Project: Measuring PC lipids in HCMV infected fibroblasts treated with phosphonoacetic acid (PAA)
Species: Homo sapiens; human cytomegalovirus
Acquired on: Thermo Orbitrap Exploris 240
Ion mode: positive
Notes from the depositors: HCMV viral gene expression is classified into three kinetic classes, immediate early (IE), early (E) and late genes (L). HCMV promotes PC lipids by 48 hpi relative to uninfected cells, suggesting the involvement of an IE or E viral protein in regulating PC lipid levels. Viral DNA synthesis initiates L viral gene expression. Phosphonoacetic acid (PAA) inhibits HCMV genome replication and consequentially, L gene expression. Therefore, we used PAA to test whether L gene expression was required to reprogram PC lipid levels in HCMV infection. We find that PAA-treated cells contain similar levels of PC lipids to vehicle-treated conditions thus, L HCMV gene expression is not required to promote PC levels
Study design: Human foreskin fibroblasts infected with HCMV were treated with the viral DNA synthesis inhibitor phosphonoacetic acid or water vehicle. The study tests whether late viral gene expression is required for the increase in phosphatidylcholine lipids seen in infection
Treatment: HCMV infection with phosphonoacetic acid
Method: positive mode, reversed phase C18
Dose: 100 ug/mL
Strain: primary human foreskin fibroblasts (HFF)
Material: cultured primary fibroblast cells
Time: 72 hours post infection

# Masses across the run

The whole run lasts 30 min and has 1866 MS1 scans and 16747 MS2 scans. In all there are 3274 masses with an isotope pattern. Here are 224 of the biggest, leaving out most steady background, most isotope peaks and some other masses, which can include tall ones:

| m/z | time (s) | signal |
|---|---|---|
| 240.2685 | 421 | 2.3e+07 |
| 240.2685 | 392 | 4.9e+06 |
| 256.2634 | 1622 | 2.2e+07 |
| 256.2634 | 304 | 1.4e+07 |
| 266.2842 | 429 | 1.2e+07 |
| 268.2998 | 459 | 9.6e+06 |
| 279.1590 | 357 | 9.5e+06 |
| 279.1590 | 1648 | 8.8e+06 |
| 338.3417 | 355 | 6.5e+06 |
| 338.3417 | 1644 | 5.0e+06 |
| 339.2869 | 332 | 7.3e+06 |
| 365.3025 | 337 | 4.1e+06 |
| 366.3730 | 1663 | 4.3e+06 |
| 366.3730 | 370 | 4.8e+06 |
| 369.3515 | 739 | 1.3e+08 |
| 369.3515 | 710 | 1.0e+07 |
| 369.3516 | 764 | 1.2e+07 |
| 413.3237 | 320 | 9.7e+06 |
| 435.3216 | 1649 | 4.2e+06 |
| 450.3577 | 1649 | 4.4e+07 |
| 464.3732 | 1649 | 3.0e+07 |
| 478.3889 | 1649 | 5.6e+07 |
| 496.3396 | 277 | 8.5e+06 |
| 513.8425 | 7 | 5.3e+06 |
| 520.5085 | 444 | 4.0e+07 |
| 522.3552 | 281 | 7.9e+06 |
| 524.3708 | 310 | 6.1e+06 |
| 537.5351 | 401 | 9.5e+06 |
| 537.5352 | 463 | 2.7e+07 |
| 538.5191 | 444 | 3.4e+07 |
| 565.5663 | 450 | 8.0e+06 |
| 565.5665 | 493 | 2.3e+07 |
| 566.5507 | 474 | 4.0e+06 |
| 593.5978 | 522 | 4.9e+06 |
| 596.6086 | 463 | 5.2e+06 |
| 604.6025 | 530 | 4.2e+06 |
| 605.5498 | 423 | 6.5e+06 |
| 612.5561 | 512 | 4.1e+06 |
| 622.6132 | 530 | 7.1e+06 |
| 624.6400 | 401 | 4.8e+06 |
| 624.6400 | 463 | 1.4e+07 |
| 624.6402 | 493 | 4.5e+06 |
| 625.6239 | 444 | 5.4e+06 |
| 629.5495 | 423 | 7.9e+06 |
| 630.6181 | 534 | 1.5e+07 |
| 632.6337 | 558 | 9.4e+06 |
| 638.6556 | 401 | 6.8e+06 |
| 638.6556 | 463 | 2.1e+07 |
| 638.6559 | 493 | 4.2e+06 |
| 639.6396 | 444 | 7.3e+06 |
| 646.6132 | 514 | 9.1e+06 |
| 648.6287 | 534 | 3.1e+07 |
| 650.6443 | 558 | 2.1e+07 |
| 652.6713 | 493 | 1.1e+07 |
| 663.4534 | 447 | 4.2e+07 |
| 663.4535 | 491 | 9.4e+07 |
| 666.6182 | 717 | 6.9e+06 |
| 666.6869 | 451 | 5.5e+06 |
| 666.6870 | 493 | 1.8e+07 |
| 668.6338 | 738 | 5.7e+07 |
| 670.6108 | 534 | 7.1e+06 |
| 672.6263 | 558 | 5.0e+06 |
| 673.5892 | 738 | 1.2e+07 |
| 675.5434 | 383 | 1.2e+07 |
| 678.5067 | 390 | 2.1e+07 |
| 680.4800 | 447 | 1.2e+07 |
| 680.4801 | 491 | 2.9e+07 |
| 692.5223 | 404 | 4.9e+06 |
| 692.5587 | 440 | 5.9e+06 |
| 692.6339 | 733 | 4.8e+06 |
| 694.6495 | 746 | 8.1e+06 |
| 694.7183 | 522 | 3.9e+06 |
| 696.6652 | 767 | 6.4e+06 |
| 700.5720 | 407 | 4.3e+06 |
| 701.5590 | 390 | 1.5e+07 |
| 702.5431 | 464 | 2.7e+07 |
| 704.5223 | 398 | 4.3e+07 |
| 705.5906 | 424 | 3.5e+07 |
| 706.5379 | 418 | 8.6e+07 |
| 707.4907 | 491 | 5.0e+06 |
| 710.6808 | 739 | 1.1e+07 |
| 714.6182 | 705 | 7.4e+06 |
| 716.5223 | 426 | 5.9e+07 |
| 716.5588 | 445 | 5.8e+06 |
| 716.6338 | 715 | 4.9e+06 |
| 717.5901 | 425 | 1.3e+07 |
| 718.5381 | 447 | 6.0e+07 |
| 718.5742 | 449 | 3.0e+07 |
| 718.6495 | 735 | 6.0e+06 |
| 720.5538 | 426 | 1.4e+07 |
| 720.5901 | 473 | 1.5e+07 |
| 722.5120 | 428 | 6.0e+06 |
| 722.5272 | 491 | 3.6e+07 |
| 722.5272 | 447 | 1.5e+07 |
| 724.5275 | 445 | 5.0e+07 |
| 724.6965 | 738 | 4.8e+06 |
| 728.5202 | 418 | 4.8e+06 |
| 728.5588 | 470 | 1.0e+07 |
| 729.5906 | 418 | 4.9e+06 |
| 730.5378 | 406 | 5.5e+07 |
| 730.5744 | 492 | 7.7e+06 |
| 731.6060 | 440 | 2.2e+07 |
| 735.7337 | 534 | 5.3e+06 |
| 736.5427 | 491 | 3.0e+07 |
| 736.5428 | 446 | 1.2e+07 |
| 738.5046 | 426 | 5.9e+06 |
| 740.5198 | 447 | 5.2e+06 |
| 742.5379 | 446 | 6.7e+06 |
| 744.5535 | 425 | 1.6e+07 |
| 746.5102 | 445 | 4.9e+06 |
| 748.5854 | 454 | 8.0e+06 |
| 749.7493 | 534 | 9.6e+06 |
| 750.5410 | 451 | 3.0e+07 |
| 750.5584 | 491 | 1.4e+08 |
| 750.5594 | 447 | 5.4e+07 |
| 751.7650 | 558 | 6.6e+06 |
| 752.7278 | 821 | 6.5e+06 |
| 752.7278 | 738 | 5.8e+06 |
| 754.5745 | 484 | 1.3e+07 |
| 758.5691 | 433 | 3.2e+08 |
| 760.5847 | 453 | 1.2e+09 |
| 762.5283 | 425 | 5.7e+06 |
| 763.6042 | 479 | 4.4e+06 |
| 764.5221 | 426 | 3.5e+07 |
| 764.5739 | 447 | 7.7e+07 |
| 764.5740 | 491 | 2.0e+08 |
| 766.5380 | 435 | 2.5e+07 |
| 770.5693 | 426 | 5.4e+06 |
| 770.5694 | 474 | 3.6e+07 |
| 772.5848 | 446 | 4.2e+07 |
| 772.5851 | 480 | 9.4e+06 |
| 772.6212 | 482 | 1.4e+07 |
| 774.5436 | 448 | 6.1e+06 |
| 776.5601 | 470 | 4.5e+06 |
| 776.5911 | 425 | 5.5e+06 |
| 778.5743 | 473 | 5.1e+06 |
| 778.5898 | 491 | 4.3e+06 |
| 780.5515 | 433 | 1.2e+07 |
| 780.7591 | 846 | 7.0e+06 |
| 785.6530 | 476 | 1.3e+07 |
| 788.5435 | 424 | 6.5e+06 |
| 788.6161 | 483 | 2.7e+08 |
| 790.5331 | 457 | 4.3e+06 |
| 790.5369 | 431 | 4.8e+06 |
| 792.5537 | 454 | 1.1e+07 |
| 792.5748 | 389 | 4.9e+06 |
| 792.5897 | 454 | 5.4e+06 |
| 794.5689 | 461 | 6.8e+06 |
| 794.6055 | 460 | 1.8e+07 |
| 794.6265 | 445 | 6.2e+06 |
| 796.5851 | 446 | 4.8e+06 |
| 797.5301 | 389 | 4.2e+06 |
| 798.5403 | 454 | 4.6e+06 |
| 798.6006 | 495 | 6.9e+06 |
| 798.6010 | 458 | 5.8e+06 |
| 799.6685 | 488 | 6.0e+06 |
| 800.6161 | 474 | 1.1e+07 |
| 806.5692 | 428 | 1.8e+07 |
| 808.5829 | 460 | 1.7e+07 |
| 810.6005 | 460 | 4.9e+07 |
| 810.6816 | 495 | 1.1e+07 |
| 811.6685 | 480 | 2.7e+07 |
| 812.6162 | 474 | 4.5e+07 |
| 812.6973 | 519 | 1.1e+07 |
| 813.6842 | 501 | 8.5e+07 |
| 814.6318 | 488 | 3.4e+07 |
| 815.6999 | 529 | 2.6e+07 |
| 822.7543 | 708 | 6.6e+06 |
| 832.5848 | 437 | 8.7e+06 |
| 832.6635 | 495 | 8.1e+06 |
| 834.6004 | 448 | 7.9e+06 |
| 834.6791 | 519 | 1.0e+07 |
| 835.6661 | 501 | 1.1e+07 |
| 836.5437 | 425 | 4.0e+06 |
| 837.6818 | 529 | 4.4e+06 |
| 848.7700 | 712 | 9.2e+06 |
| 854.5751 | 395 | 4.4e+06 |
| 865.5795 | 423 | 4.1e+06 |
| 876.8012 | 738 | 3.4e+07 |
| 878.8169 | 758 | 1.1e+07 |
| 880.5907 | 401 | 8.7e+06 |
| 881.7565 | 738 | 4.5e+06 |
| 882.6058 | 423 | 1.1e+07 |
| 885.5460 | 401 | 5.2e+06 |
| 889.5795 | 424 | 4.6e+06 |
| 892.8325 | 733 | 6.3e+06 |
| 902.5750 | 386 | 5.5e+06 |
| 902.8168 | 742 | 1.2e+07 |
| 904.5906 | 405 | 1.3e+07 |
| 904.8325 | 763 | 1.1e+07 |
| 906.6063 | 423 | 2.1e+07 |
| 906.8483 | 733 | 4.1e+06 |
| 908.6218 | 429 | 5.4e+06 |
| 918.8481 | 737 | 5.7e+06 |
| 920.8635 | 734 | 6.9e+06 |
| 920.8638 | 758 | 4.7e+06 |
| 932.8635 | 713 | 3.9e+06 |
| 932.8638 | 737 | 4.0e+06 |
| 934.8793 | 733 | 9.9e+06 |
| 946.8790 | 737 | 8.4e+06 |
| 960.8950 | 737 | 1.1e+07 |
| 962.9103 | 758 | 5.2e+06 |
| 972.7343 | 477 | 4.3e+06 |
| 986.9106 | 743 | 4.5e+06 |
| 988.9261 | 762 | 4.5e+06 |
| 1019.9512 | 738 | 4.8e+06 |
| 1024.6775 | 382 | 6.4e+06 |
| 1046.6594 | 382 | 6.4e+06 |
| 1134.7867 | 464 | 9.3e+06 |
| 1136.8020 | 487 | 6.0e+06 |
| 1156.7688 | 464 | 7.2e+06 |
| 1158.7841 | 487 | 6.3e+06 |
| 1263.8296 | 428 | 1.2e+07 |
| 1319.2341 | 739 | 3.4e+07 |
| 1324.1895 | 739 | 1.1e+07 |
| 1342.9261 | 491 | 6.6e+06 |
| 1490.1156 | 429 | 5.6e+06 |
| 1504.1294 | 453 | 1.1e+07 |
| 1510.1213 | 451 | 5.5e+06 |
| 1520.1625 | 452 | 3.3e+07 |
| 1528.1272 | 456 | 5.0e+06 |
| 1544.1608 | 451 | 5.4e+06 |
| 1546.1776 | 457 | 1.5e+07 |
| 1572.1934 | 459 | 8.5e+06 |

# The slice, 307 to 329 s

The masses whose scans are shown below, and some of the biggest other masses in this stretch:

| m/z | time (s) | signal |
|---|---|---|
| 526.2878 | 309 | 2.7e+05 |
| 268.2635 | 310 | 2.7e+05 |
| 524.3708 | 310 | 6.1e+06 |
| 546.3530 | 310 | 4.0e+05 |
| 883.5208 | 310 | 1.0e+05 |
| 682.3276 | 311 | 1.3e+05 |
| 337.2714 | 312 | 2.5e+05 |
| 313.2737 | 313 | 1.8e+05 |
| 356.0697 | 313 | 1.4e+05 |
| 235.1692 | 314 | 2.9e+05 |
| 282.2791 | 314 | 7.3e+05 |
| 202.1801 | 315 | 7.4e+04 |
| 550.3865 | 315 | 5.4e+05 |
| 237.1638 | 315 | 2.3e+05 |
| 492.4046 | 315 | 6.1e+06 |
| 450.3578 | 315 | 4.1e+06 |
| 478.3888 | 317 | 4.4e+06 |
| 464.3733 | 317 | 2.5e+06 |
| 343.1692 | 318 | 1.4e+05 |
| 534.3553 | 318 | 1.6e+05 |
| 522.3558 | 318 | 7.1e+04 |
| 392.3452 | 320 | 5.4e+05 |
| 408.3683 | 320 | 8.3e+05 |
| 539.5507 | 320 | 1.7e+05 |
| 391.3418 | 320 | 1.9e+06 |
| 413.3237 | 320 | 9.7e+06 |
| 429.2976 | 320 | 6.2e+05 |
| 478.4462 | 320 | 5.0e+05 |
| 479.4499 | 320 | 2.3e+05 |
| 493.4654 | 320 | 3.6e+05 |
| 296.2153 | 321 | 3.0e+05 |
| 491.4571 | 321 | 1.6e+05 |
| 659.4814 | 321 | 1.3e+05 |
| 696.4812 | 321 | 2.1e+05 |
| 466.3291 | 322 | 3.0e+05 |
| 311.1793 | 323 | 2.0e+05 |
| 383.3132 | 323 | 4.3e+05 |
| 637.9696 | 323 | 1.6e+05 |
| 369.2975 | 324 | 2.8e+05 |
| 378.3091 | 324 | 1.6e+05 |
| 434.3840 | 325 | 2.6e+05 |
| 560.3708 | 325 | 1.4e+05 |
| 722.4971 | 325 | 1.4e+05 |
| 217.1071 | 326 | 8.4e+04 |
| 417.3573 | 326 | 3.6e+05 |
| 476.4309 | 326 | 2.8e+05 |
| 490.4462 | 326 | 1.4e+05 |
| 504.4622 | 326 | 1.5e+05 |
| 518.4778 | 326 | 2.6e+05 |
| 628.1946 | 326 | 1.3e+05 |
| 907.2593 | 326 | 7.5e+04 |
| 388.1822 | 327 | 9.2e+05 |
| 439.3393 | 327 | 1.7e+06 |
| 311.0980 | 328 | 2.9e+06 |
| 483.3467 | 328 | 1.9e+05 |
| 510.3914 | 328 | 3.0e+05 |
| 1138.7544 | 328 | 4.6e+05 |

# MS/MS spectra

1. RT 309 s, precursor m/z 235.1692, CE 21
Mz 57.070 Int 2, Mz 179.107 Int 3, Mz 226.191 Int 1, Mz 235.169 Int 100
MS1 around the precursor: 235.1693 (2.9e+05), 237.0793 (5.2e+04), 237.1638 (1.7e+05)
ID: [M+H]+ of C15H22O2; a weak lead is 3,5-Ditert-butyl-4-hydroxybenzaldehyde, CC(C)(C)c1cc(C=O)cc(C(C)(C)C)c1O or something close to it.
Peaks: 235.169 precursor | 179.107 C11H15O2+ (loss of C4H8) | 57.070 C4H9+
Possible structures for C15H22O2 [M+H]+ (probability): 0.24 3,5-Ditert-butyl-4-hydroxybenzaldehyde, CC(C)(C)c1cc(C=O)cc(C(C)(C)C)c1O | 0.17 3,5-Di-tert-butylsalicylaldehyde, CC(C)(C)c1cc(C=O)c(O)c(C(C)(C)C)c1 | 0.06 6-tert-butyl-2,2-dimethyl-3,4-dihydrochromen-7-ol, CC1(C)CCc2cc(C(C)(C)C)c(O)cc2O1 | 0.53 something else

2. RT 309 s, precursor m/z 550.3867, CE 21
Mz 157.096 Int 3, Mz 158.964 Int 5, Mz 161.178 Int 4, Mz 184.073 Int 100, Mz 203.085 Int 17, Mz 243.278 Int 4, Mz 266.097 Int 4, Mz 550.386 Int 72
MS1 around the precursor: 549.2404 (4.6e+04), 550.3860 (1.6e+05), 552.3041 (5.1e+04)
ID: Ion C28H57NO7P+, likely [M+H]+ of C28H56NO7P; structure open. Class: Glycerophospholipids.
Peaks: 550.386 precursor | 203.085 C16H11+ | 184.073 C5H15NO4P+

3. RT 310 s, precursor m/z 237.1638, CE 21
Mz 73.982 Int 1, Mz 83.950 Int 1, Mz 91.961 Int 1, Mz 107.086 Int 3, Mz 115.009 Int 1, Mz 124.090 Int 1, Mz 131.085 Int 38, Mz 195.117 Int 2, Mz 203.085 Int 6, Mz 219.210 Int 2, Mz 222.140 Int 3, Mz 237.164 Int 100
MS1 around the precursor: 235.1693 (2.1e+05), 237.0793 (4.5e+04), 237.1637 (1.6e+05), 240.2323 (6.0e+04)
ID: The ion is C18H21+.
Peaks: 237.164 precursor | 195.117 C15H15+ (loss of C3H6) | 131.085 C10H11+ | 107.086 C8H11+
Possible structures (probability): 0.08 1,1-bis(3,5-dimethylphenyl)ethanol, Cc1cc(C)cc(C(C)(O)c2cc(C)cc(C)c2)c1 as [M+H-H2O]+ | 0.05 4-[1-(3,4-dimethylphenyl)ethenyl]-1,2-dimethylbenzene, C=C(c1ccc(C)c(C)c1)c1ccc(C)c(C)c1 as [M+H]+ | 0.04 1-[1-(3,5-dimethylphenyl)ethenyl]-3,5-dimethylbenzene, C=C(c1cc(C)cc(C)c1)c1cc(C)cc(C)c1 as [M+H]+ | 0.03 1,1-bis(2,5-dimethylphenyl)ethanol, Cc1ccc(C)c(C(C)(O)c2cc(C)ccc2C)c1 as [M+H-H2O]+ | 0.80 something else

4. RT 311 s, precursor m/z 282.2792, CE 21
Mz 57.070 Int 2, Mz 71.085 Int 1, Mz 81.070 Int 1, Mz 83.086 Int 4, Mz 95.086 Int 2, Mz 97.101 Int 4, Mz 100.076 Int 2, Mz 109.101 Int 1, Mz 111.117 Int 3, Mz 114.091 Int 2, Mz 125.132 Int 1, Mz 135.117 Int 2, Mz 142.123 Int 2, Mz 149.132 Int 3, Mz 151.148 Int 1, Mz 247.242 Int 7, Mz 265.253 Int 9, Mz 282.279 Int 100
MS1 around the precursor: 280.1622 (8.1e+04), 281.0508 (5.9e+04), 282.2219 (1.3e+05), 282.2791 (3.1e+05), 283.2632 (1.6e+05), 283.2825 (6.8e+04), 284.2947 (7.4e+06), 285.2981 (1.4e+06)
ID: Tentatively the lipid FA 18:1 amide (C18H35NO, [M+H]+).
Peaks: 282.279 precursor | 265.253 C18H33O+ (loss of NH3) | 247.242 C18H31+ (loss of H2O + NH3) | 151.148 C11H19+ | 149.132 C11H17+ | 142.123 C8H16NO+ | 135.117 C10H15+ | 125.132 C9H17+ | 114.091 C6H12NO+ | 111.117 C8H15+ | 109.101 C8H13+ | 100.076 C5H10NO+ | 97.101 C7H13+ | 95.086 C7H11+ | 83.086 C6H11+ | 81.070 C6H9+ | 71.085 C5H11+ | 57.070 C4H9+

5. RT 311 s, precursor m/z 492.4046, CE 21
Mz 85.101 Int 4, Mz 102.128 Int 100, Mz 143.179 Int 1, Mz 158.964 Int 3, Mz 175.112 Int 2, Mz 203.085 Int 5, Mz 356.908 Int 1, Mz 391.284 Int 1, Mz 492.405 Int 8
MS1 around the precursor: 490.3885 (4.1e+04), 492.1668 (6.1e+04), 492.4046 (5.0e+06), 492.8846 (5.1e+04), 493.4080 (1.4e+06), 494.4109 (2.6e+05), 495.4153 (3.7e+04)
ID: Tentatively CCCCCCNC(=O)CCC(C)C1CCC2C3C(O)CC4CC(O)CCC4(C)C3CC(O)C12C (C30H53NO4, [M+H]+).
Peaks: 492.405 precursor | 102.128 C6H16N+
Possible structures for C30H53NO4 [M+H]+ (probability): 0.51 CCCCCCNC(=O)CCC(C)C1CCC2C3C(O)CC4CC(O)CCC4(C)C3CC(O)C12C | 0.04 CCCCCCNC(=O)CCC(C)C1CCC2C3C(O)C(O)C4CC(O)CCC4(C)C3CCC12C (in silico) | 0.45 something else

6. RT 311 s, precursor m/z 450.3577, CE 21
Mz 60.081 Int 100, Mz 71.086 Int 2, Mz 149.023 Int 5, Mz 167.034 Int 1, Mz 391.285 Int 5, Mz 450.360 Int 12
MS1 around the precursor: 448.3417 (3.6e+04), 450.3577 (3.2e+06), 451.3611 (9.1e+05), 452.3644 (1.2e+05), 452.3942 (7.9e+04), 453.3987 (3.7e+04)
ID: The ion is C27H48NO4+.
Peaks: 450.360 precursor | 391.285 C24H39O4+ (loss of C3H9N) | 149.023 C8H5O3+ | 60.081 C3H10N+

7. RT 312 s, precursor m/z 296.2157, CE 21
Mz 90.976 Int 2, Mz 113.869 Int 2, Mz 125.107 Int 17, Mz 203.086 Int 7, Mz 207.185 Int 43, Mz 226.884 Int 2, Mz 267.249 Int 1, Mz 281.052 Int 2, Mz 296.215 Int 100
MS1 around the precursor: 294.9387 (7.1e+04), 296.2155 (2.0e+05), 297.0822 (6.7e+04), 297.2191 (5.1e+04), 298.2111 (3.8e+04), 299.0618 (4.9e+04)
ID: Ranked ion formulas (unconfirmed): C16H30N3S+, score 0.63. Under C16H30N3S+: peaks explained: 207.185 C13H23N2+, 125.107 C7H13N2+.

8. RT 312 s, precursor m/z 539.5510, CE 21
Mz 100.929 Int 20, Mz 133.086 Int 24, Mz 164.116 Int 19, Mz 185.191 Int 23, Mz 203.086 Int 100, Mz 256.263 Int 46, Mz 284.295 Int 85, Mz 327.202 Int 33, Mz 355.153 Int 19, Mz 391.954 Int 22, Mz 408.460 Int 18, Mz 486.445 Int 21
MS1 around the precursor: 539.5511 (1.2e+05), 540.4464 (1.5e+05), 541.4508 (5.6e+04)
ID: Tentative composition C34H71N2O2+. A better scan would help confirm this.

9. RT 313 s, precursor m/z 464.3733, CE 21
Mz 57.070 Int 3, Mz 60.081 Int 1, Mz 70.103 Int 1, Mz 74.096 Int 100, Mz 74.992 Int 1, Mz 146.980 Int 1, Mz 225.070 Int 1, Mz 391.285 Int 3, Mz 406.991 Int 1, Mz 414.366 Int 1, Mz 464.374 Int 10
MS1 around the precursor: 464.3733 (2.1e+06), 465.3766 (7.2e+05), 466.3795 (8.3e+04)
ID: Tentative composition C28H50NO4+.
Peaks: 464.374 precursor | 74.096 C4H12N+

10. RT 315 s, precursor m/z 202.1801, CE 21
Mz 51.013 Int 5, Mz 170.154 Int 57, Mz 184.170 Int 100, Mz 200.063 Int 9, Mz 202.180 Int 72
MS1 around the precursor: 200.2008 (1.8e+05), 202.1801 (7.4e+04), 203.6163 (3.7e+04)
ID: Ion C11H24NO2+, likely [M+H]+ of C11H23NO2; structure open.
Peaks: 202.180 precursor | 184.170 C11H22NO+ (loss of H2O) | 170.154 C10H20NO+ (loss of CH4O)
Possible structures for C11H23NO2 [M+H]+ (probability): 0.11 11-aminoundecanoicacid, NCCCCCCCCCCC(=O)O | 0.89 something else

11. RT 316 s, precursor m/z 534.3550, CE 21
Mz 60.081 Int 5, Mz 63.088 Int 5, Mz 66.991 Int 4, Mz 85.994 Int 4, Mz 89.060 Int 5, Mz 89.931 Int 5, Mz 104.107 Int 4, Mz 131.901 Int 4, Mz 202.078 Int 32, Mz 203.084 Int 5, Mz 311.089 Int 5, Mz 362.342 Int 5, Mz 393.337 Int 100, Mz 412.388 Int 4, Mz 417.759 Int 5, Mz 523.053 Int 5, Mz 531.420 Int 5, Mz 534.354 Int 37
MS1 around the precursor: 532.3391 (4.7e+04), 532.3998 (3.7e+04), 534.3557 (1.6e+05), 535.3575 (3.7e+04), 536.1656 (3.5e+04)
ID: lysophosphatidylethanolamine; LPE 22:2; C27H52NO7P; [M+H]+.
Peaks: 534.354 precursor | 393.337 C25H45O3+ | 362.342 C24H44NO+

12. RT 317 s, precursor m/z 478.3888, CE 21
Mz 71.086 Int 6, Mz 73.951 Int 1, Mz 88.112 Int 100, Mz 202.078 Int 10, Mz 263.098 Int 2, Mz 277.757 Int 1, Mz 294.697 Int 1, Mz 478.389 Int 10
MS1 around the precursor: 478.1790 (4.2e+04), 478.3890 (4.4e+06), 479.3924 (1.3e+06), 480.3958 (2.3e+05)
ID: Tentative composition C29H52NO4+. Class: Steroids and steroid derivatives.
Peaks: 478.389 precursor | 88.112 C5H14N+ | 71.086 C5H11+

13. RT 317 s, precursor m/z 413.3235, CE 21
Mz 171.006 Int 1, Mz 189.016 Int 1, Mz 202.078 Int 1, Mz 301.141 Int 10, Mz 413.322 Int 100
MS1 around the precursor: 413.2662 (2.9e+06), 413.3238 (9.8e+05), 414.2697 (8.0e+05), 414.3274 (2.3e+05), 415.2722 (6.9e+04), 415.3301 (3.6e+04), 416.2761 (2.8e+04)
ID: Tentative composition C22H46NaO5+. Another ion of the same compound would help confirm this. The spectrum may be mixed.

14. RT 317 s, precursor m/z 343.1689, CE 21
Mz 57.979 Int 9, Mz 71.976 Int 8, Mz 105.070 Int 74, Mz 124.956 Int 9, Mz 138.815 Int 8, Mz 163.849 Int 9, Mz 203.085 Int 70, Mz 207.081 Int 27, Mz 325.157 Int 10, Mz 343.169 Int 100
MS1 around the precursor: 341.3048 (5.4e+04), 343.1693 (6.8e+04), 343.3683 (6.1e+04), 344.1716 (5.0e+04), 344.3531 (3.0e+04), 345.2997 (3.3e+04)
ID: No annotation.

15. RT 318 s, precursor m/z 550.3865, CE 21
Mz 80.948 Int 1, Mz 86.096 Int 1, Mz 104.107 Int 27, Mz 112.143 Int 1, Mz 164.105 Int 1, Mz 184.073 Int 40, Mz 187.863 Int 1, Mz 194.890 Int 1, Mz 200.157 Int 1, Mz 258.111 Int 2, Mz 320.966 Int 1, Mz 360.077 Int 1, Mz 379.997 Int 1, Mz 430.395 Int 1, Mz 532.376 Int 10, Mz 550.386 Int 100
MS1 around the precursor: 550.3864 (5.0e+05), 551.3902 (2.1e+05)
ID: lysophosphatidylcholine; LPC 20:1; C28H56NO7P; [M+H]+.
Peaks: 550.386 precursor | 532.376 C28H55NO6P+ (loss of H2O) | 258.111 C8H21NO6P+ | 184.073 C5H15NO4P+ | 104.107 C5H14NO+

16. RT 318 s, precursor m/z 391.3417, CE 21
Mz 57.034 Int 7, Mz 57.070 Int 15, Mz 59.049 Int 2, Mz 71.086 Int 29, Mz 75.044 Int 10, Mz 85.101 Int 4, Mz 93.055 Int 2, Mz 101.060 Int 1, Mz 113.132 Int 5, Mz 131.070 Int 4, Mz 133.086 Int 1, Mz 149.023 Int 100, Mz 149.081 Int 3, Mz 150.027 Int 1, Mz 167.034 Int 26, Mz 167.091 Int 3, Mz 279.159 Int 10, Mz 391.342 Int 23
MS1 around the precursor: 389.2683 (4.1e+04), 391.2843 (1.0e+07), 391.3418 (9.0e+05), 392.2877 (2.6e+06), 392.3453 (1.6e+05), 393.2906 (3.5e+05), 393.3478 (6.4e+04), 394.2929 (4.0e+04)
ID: Comes out with scan 13, and the two masses fit one molecule, C22H46O5, as [M+Na]+ there and [M+H]+ here. So this ion is probably C22H47O5+.

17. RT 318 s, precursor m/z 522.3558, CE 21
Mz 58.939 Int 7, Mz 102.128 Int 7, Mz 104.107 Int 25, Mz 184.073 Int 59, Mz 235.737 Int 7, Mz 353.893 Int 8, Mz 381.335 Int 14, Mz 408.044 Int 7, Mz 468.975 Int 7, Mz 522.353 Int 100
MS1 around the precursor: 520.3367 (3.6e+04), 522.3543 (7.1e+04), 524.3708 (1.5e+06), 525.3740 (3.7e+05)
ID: The ion is C26H53NO7P+. Class: Glycerophospholipids.
Peaks: 522.353 precursor | 184.073 C5H15NO4P+ | 104.107 C5H14NO+ | 102.128 C6H16N+

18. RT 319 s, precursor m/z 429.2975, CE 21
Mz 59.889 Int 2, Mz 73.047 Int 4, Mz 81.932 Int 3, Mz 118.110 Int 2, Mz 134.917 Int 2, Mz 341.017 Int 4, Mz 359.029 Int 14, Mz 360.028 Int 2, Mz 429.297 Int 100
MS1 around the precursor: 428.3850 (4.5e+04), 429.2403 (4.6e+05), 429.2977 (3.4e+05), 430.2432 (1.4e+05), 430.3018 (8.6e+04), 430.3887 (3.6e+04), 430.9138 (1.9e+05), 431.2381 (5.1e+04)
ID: Elutes with scan 13, and the two masses fit one molecule, C22H46O5, as [M+Na]+ there and [M+K]+ here. Without that clue: Likely siloxane background ion. The spectrum may be mixed.

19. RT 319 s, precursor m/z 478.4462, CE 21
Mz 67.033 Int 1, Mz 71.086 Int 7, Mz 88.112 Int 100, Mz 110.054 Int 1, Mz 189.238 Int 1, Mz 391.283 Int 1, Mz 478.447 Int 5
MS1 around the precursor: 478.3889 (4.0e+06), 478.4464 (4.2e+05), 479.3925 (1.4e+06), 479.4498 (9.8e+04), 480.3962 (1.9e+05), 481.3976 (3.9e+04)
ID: No annotation. The spectrum may be mixed.

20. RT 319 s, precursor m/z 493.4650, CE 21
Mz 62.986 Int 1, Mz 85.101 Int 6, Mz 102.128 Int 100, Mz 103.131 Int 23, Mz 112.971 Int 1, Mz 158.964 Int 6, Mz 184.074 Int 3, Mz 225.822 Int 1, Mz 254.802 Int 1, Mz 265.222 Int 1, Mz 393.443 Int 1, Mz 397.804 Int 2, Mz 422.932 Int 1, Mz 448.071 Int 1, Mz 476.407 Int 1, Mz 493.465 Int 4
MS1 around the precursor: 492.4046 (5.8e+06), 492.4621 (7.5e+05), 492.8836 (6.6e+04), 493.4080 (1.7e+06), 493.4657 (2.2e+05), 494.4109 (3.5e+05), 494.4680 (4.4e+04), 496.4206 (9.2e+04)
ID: No confident match or formula. The spectrum may be mixed.

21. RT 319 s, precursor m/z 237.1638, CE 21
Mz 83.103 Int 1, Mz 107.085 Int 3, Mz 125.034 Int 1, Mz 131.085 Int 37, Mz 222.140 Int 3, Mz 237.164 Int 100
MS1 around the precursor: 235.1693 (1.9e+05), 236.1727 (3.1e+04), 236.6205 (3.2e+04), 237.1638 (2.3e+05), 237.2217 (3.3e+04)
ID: The ion is C18H21+.
Peaks: 237.164 precursor | 131.085 C10H11+ | 107.085 C8H11+

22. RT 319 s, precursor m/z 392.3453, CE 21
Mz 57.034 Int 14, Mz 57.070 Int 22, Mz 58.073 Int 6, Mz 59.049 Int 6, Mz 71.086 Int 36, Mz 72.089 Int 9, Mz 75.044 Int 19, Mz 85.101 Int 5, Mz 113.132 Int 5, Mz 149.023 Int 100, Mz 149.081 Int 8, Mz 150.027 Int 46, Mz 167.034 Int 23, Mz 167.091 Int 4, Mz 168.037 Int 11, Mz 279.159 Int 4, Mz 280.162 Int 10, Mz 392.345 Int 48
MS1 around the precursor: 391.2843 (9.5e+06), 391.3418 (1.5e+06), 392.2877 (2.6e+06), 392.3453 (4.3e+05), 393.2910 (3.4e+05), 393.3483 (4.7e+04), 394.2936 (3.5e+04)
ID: Tentative composition C22H47O5+. The selected precursor is its M+1 isotope peak. The spectrum may be mixed.

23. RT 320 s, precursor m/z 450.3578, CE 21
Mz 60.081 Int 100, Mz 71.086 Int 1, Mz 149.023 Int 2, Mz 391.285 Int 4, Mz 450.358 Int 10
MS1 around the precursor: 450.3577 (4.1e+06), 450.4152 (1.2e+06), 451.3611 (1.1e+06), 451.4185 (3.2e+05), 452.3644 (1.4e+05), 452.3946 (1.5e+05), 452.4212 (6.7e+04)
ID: The ion is C27H48NO4+.
Peaks: 450.358 precursor | 391.285 C24H39O4+ (loss of C3H9N) | 60.081 C3H10N+

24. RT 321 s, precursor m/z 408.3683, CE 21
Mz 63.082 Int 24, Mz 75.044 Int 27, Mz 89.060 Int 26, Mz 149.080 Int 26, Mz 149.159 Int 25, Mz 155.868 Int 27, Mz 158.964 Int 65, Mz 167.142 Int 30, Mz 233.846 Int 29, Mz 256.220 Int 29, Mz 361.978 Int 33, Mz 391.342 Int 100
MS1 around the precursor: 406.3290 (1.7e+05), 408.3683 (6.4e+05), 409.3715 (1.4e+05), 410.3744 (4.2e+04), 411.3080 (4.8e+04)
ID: Elutes with scan 13, and together they fit one molecule, C22H46O5, as [M+Na]+ there and [M+NH4]+ here. The ion is then C22H50NO5+.

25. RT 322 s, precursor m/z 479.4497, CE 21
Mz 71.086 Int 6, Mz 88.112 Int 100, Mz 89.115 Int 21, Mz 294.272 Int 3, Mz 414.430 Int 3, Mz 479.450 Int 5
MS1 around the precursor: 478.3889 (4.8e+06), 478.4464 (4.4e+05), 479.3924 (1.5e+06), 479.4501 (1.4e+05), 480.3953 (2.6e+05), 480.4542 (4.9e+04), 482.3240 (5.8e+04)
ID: Unassigned. The spectrum may be mixed.

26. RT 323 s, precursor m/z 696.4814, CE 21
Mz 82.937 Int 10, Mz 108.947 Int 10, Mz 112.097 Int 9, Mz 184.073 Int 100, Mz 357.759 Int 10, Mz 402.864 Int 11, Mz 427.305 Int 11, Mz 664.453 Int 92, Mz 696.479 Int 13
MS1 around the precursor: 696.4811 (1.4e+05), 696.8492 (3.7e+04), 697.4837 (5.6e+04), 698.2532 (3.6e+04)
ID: Ranked ion formulas (unconfirmed): C35H71NO10P+, score 0.66. Under C35H71NO10P+: fragment formulas: 664.453 C34H67NO9P+, 427.305 C24H43O6+, 184.073 C5H15NO4P+.

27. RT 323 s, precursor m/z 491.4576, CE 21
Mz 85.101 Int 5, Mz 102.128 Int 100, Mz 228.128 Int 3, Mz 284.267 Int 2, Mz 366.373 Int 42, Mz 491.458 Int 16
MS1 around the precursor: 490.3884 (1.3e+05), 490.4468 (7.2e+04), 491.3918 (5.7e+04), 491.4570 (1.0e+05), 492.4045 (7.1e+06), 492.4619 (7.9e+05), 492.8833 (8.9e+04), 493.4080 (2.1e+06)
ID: No confident match or formula.

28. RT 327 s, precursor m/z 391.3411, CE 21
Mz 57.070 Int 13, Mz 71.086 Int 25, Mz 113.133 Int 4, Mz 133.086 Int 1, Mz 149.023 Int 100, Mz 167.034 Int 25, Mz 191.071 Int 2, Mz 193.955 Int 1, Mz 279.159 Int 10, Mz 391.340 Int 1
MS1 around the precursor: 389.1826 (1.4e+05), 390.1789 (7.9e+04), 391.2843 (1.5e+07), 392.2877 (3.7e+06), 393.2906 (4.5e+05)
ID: Appears at about the same time as scan 13, and the two masses fit one molecule, C22H46O5, as [M+Na]+ there and [M+H]+ here. That would make the ion C22H47O5+.

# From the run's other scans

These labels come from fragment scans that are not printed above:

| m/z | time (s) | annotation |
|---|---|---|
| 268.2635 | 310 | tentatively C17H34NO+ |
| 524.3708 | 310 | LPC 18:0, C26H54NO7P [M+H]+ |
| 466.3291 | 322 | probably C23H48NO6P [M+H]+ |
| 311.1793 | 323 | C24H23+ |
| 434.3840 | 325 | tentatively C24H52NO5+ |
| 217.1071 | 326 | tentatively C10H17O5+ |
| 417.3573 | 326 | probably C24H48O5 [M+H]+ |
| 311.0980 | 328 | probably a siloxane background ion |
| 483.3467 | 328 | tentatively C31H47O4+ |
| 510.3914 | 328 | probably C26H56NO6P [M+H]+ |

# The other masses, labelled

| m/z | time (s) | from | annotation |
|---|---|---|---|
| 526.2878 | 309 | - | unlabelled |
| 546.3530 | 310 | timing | probably [M+Na]+ of the molecule that gives 524.3708 (LPC 18:0) |
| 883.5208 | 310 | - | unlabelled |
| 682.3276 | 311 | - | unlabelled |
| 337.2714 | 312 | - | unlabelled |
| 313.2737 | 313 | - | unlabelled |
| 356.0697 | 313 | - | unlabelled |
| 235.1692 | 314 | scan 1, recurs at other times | tentatively 3,5-Ditert-butyl-4-hydroxybenzaldehyde or an isomer, C15H22O2 [M+H]+, usually a lab contaminant (perhaps background, or a peak's tail) |
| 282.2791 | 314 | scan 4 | tentatively FA 18:1 amide, C18H35NO [M+H]+, usually a lab contaminant |
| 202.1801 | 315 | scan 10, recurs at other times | probably C11H23NO2 [M+H]+ (perhaps background, or a peak's tail) |
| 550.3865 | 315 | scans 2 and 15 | LPC 20:1, C28H56NO7P [M+H]+ |
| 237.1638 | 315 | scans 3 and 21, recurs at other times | C18H21+ (perhaps background, or a peak's tail) |
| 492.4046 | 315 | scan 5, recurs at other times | tentatively CCCCCCNC(=O)CCC(C)C1CCC2C3C(O)CC4CC(O)CCC4(C)C3CC(O)C12C, C30H53NO4 [M+H]+ (perhaps background, or a peak's tail) |
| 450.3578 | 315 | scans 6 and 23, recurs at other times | C27H48NO4+ (perhaps background, or a peak's tail) |
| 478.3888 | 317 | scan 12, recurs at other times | tentatively C29H52NO4+ (perhaps background, or a peak's tail) |
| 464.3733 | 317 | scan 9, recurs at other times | tentatively C28H50NO4+ (perhaps background, or a peak's tail) |
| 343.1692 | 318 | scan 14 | unlabelled |
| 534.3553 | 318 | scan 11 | LPE 22:2, C27H52NO7P [M+H]+ |
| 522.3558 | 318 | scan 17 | C26H53NO7P+ |
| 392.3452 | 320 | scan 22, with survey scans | probably an isotope peak of 391.3418 |
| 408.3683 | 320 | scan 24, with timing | probably [M+NH4]+ of the molecule that gives 413.3237 (tentatively C22H46O5) |
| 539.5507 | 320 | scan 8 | tentatively C34H71N2O2+ |
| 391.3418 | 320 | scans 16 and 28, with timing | probably [M+H]+ of the molecule that gives 413.3237 (tentatively C22H46O5) |
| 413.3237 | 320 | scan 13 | tentatively C22H46NaO5+ (the spectrum may be mixed), which with 391.3418, 408.3683 and 429.2976 fits [M+Na]+ of C22H46O5 |
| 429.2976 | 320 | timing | probably [M+K]+ of the molecule that gives 413.3237 (tentatively C22H46O5) |
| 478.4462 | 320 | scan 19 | unlabelled |
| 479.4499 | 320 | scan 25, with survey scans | probably an isotope peak of 478.4462 |
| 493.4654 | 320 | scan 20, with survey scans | probably an isotope peak of 492.4620 |
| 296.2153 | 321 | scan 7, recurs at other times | unlabelled (perhaps background, or a peak's tail) |
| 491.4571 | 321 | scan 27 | unlabelled |
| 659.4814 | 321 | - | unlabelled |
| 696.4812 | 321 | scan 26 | unlabelled |
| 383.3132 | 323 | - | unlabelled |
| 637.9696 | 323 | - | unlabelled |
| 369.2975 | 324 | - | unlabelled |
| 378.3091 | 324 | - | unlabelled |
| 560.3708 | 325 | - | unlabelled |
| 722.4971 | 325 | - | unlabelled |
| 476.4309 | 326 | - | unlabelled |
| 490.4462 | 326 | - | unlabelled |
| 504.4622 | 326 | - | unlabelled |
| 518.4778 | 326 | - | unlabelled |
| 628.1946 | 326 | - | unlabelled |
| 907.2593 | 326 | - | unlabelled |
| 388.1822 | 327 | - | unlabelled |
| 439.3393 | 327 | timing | probably [M+Na]+ of the molecule that gives 417.3573 (C24H48O5) |
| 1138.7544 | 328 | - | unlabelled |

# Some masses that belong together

- At 310 s, 2 masses probably come from one molecule, LPC 18:0 (C26H54NO7P): 524.3708 [M+H]+ and 546.3530 [M+Na]+.
- At 320 s, 4 masses probably come from one molecule, C22H46O5: 413.3237 [M+Na]+, 391.3418 [M+H]+, 408.3683 [M+NH4]+ and 429.2976 [M+K]+.
- At 326 s, 2 masses probably come from one molecule, C24H48O5: 417.3573 [M+H]+ and 439.3393 [M+Na]+.